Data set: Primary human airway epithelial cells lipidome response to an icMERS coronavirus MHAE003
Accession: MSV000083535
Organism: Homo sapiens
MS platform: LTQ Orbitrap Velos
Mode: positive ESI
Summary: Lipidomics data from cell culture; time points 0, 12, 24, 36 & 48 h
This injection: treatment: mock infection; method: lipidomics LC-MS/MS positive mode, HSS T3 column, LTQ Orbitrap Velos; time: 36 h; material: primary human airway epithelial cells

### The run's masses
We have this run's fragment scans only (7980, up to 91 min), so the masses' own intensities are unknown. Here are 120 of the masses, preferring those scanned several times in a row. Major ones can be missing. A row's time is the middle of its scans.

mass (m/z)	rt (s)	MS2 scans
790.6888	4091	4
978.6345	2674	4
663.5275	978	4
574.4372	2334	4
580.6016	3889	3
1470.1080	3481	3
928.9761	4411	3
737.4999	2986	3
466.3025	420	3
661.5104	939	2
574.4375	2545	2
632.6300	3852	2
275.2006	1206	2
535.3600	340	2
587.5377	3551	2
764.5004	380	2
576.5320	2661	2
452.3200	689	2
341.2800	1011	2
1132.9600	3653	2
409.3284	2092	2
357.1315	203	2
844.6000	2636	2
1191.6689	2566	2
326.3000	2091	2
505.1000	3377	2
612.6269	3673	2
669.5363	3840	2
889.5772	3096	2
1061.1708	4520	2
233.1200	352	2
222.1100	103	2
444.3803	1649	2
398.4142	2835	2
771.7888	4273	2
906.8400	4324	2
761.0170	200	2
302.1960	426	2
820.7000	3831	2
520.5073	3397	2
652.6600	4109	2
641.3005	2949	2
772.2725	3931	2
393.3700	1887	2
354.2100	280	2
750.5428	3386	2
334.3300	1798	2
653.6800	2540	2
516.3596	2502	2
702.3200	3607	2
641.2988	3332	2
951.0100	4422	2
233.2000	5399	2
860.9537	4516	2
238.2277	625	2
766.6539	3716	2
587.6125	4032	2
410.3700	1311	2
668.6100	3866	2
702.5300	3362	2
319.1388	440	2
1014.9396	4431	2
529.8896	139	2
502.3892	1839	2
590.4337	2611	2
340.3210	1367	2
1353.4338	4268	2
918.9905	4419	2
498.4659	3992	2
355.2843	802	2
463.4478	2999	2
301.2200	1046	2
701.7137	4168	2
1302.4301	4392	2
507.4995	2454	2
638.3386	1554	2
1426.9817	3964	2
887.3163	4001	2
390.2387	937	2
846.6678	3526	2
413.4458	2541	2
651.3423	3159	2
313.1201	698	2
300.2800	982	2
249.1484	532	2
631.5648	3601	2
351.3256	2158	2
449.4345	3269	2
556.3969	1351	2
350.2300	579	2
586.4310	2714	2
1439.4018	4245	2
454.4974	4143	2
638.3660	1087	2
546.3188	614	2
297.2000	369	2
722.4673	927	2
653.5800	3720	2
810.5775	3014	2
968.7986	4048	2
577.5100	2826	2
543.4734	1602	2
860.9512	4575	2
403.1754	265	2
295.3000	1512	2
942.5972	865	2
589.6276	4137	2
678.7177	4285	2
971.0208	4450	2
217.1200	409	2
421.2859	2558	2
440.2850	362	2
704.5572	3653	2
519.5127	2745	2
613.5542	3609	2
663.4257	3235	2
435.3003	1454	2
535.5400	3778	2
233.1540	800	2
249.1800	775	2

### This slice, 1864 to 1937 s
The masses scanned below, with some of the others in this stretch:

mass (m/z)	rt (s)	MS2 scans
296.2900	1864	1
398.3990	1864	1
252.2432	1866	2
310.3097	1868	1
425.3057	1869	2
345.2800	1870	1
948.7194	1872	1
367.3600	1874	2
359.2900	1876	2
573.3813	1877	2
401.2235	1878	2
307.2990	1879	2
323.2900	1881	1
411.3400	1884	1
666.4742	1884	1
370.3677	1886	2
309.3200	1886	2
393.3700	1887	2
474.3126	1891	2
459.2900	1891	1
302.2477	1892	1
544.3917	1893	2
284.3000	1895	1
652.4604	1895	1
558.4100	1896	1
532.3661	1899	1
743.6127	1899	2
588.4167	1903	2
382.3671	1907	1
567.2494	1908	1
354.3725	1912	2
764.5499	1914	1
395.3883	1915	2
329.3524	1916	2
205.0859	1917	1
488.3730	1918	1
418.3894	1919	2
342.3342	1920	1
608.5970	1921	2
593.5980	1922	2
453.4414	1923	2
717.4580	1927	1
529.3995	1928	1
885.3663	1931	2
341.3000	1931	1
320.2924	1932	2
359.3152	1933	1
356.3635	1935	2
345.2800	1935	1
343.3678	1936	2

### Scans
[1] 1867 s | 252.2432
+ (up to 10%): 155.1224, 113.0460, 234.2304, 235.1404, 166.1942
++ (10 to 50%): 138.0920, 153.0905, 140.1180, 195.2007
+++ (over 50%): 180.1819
The ion is C15H30N3+. This scan alone may not settle the call. Much of the strong signal is not assigned to this ion.

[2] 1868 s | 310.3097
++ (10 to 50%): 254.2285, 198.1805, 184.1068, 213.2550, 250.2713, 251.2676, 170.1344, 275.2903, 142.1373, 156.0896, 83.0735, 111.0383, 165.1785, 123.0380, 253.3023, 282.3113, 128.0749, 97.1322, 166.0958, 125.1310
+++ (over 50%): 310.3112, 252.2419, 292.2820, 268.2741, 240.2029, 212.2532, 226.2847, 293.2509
Tentative composition C20H40NO+. This scan alone may not settle the call. Much of the strong signal is not assigned to this ion.

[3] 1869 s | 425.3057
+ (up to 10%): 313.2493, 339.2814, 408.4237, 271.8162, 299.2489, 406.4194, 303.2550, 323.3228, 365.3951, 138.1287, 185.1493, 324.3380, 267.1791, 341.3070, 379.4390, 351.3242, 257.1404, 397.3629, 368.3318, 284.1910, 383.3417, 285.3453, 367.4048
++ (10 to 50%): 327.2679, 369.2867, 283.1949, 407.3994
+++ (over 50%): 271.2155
Not annotated.

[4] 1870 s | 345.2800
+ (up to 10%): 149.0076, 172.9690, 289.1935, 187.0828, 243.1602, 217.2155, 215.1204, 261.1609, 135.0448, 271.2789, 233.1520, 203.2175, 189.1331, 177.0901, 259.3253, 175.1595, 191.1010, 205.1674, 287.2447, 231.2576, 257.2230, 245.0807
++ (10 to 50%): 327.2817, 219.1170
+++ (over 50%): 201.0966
Tentative composition C23H37O2+. This scan alone may not settle the call. Much of the strong signal is not assigned to this ion.

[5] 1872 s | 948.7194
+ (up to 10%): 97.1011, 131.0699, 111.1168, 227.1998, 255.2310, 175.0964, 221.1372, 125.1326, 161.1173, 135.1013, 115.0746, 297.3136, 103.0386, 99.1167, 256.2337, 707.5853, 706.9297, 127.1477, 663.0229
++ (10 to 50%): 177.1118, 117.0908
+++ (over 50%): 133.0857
[M+NH4]+ of C48H98O16; a weak lead is CCCCCCCCCCCCCCCCCCOCCOCCOCCOCCOCCOCCOCCOCCOCCOCCOCCOCCOCCOCCOCCO or something close to it. Confidence 0.62. Likely class: Organooxygen compounds.
Assigned peaks:
- 97.1011 C7H13+
- 111.1168 C8H15+
- 117.0908 C6H13O2+
- 131.0699 C6H11O3+
- 133.0857 C6H13O3+
- 175.0964 C8H15O4+
- 177.1118 C8H17O4+
- 227.1998 C14H27O2+
- 255.2310 C16H31O2+

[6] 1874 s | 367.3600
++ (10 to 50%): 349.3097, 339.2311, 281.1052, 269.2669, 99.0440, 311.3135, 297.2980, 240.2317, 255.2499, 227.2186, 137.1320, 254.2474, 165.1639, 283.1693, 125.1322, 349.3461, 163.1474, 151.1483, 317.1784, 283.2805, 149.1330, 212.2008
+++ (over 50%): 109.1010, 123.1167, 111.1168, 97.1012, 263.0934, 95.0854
By mass alone: 165.1639 C12H21+, 163.1474 C12H19+, 151.1483 C11H19+, 149.1330 C11H17+, 137.1320 C10H17+, 125.1322 C9H17+, 123.1167 C9H15+, 111.1168 C8H15+, 109.1010 C8H13+, 97.1012 C7H13+, 95.0854 C7H11+.

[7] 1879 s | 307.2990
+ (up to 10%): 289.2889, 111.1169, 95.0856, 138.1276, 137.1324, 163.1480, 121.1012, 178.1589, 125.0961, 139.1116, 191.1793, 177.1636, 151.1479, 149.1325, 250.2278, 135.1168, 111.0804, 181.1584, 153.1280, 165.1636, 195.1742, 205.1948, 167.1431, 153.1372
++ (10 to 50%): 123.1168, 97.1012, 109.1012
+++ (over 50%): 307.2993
The ion is C21H39O+. Confidence 1.00.
Assigned peaks:
- 95.0856 C7H11+
- 97.1012 C7H13+
- 109.1012 C8H13+ loss of C13H26O
- 111.0804 C7H11O+ loss of C14H28
- 111.1169 C8H15+ loss of C13H24O
- 121.1012 C9H13+ loss of C12H26O
- 123.1168 C9H15+ loss of C12H24O
- 125.0961 C8H13O+ loss of C13H26
- 135.1168 C10H15+ loss of C11H24O
- 137.1324 C10H17+ loss of C11H22O
- 139.1116 C9H15O+ loss of C12H24
- 149.1325 C11H17+ loss of C10H22O
- 151.1479 C11H19+ loss of C10H20O
- 153.1280 C10H17O+ loss of C11H22
- 163.1480 C12H19+ loss of C9H20O
- 165.1636 C12H21+ loss of C9H18O
- 167.1431 C11H19O+ loss of C10H20
- 177.1636 C13H21+ loss of C8H18O
- 181.1584 C12H21O+ loss of C9H18
- 191.1793 C14H23+ loss of C7H16O
- 195.1742 C13H23O+ loss of C8H16
- 205.1948 C15H25+ loss of C6H14O
- 289.2889 C21H37+ loss of H2O
- 307.2993 C21H39O+ precursor

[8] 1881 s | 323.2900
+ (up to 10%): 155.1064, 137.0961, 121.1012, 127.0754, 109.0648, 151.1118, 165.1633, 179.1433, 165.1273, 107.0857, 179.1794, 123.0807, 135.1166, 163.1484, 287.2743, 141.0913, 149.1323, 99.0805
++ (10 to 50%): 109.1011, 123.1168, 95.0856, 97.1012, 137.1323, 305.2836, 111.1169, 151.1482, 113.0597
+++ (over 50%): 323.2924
By mass alone: 123.1168 C9H15+, 123.0807 C8H11O+, 121.1012 C9H13+, 111.1169 C8H15+, 109.1011 C8H13+, 107.0857 C8H11+, 97.1012 C7H13+, 95.0856 C7H11+.

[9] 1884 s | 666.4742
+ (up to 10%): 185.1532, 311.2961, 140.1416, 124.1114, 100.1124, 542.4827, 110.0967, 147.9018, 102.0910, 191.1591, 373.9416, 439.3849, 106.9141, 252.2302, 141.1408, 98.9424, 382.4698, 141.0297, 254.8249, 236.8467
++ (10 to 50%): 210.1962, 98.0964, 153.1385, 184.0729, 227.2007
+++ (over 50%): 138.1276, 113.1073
By mass alone: 153.1385 C9H17N2+, 138.1276 C9H16N+, 124.1114 C8H14N+, 113.1073 C6H13N2+, 100.1124 C6H14N+, 98.0964 C6H12N+.

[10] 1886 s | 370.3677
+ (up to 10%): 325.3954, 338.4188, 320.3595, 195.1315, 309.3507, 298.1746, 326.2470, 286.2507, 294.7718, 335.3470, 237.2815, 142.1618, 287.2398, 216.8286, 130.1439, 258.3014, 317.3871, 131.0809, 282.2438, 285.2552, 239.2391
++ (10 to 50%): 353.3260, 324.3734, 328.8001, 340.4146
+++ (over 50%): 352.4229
Tentative composition C23H48NO2+. Much of the strong signal is not assigned to this ion.

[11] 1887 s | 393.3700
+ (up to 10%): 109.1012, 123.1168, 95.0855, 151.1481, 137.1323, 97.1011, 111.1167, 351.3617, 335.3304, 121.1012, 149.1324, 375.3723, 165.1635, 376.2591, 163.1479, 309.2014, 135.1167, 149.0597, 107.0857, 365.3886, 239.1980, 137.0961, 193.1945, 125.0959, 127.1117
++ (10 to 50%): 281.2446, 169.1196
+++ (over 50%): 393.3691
By mass alone: 165.1635 C12H21+, 151.1481 C11H19+, 149.1324 C11H17+, 137.1323 C10H17+, 123.1168 C9H15+, 121.1012 C9H13+, 111.1167 C8H15+, 109.1012 C8H13+, 97.1011 C7H13+, 95.0855 C7H11+.

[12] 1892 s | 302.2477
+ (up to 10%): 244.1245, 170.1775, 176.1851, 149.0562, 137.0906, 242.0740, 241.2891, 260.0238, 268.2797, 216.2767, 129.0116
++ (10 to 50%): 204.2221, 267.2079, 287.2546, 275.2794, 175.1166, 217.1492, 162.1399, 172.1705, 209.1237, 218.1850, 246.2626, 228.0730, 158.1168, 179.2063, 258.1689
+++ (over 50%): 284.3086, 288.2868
Tentative composition C20H32NO+. This scan alone may not settle the call.

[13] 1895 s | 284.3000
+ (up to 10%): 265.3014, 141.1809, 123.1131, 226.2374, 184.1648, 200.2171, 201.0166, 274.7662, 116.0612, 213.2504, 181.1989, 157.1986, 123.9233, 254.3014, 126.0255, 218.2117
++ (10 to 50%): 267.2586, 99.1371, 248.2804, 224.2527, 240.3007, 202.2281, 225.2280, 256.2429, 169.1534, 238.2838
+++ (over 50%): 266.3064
Losses from the precursor: 2 H2O to 248.2804, C3H9N to 225.2280.

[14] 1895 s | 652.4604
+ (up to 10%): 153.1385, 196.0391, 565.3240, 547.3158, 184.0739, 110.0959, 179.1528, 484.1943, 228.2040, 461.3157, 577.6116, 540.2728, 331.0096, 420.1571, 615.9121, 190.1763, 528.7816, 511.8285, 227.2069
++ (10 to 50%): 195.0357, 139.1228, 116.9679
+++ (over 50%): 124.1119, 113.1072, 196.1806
By mass alone: 153.1385 C9H17N2+, 139.1228 C8H15N2+, 124.1119 C8H14N+, 113.1072 C6H13N2+.

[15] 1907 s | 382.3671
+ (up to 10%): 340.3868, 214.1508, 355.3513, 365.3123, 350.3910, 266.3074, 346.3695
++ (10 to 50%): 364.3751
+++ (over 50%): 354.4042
Tentative composition C24H48NO2+. This scan alone may not settle the call. Much of the strong signal is not assigned to this ion.

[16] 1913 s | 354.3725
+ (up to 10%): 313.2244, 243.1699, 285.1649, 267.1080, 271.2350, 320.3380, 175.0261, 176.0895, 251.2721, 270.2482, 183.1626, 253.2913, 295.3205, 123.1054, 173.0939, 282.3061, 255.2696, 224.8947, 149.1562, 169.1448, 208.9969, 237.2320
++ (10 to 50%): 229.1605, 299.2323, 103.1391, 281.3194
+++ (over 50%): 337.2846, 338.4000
Tentative composition C23H48NO+. This scan alone may not settle the call. Much of the strong signal is not assigned to this ion.

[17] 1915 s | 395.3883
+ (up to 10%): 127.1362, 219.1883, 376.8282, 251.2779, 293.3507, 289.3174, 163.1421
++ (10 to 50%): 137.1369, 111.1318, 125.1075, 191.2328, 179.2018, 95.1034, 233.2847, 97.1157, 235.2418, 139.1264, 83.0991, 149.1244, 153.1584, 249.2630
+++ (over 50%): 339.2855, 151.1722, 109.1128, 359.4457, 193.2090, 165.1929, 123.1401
The ion is C26H51O2+. This scan alone may not settle the call. Much of the strong signal is not assigned to this ion.

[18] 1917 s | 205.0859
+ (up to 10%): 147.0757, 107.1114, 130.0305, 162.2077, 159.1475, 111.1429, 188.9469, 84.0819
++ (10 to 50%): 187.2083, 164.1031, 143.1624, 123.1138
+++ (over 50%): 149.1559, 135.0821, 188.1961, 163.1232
Unassigned.

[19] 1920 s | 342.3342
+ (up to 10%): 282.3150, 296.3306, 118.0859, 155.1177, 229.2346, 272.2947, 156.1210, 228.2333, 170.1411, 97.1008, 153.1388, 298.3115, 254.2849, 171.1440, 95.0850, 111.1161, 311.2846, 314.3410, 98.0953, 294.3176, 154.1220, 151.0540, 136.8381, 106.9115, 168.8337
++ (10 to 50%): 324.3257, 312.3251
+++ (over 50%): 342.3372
Tentative composition C21H44NO2+. Confidence 0.79.
Assigned peaks:
- 95.0850 C7H11+
- 97.1008 C7H13+
- 111.1161 C8H15+
- 118.0859 C5H12NO2+
- 154.1220 C9H16NO+
- 228.2333 C14H30NO+ loss of C7H14O
- 254.2849 C17H36N+ loss of C4H8O2
- 272.2947 C17H38NO+ loss of C4H6O
- 282.3150 C19H40N+ loss of C2H4O2
- 296.3306 C20H42N+ loss of CH2O2
- 298.3115 C19H40NO+ loss of C2H4O
- 312.3251 C20H42NO+ loss of CH2O
- 314.3410 C20H44NO+ loss of CO
- 324.3257 C21H42NO+ loss of H2O
- 342.3372 C21H44NO2+ precursor

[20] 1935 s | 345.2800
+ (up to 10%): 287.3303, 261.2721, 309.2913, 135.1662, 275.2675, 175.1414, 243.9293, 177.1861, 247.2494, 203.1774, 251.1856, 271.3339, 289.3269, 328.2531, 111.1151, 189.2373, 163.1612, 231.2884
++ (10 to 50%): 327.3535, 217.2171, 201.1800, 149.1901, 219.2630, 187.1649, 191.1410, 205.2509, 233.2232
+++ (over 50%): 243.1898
Tentative composition C23H37O2+. This scan alone may not settle the call. Much of the strong signal is not assigned to this ion.

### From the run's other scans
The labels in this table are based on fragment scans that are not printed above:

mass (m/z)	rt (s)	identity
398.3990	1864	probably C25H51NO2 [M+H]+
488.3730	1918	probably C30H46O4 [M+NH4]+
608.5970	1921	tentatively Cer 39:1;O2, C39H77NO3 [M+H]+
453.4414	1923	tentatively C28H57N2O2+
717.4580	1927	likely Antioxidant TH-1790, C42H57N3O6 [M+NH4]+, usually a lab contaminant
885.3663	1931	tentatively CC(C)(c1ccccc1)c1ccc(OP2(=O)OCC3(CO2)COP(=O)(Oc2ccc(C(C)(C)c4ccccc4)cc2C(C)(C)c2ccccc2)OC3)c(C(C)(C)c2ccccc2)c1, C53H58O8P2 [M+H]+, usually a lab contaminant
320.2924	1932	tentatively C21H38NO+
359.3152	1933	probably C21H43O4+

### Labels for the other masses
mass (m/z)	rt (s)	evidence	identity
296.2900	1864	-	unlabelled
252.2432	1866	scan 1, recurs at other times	probably C15H30N3+ (the spectrum may be mixed) (perhaps background, or a peak's tail)
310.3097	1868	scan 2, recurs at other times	tentatively C20H40NO+ (the spectrum may be mixed) (perhaps background, or a peak's tail)
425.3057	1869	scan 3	unlabelled
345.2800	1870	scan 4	tentatively C23H37O2+ (the spectrum may be mixed)
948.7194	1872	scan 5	tentatively CCCCCCCCCCCCCCCCCCOCCOCCOCCOCCOCCOCCOCCOCCOCCOCCOCCOCCOCCOCCOCCO or an isomer, C48H98O16 [M+NH4]+, usually a lab contaminant
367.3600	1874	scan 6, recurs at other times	unlabelled (perhaps background, or a peak's tail)
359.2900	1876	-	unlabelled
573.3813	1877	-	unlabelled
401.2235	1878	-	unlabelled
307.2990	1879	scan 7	C21H39O+
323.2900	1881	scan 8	unlabelled
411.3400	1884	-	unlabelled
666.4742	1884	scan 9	unlabelled
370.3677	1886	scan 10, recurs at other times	tentatively C23H48NO2+ (the spectrum may be mixed) (perhaps background, or a peak's tail)
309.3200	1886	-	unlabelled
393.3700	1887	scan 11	unlabelled
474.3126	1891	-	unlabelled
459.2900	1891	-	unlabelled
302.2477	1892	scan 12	tentatively C20H32NO+
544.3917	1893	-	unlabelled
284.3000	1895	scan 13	unlabelled
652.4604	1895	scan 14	unlabelled
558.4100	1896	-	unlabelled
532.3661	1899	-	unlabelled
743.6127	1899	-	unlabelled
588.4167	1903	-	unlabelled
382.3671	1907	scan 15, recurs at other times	tentatively C24H48NO2+ (the spectrum may be mixed) (perhaps background, or a peak's tail)
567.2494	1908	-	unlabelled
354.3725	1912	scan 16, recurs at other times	tentatively C23H48NO+ (the spectrum may be mixed) (perhaps background, or a peak's tail)
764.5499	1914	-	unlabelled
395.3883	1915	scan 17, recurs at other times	probably C26H51O2+ (the spectrum may be mixed) (perhaps background, or a peak's tail)
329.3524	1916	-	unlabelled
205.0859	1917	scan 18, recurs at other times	unlabelled (perhaps background, or a peak's tail)
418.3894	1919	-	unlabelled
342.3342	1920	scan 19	tentatively C21H44NO2+
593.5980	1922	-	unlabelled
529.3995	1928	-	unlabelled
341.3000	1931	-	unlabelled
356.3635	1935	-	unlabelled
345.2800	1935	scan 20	tentatively C23H37O2+ (the spectrum may be mixed)
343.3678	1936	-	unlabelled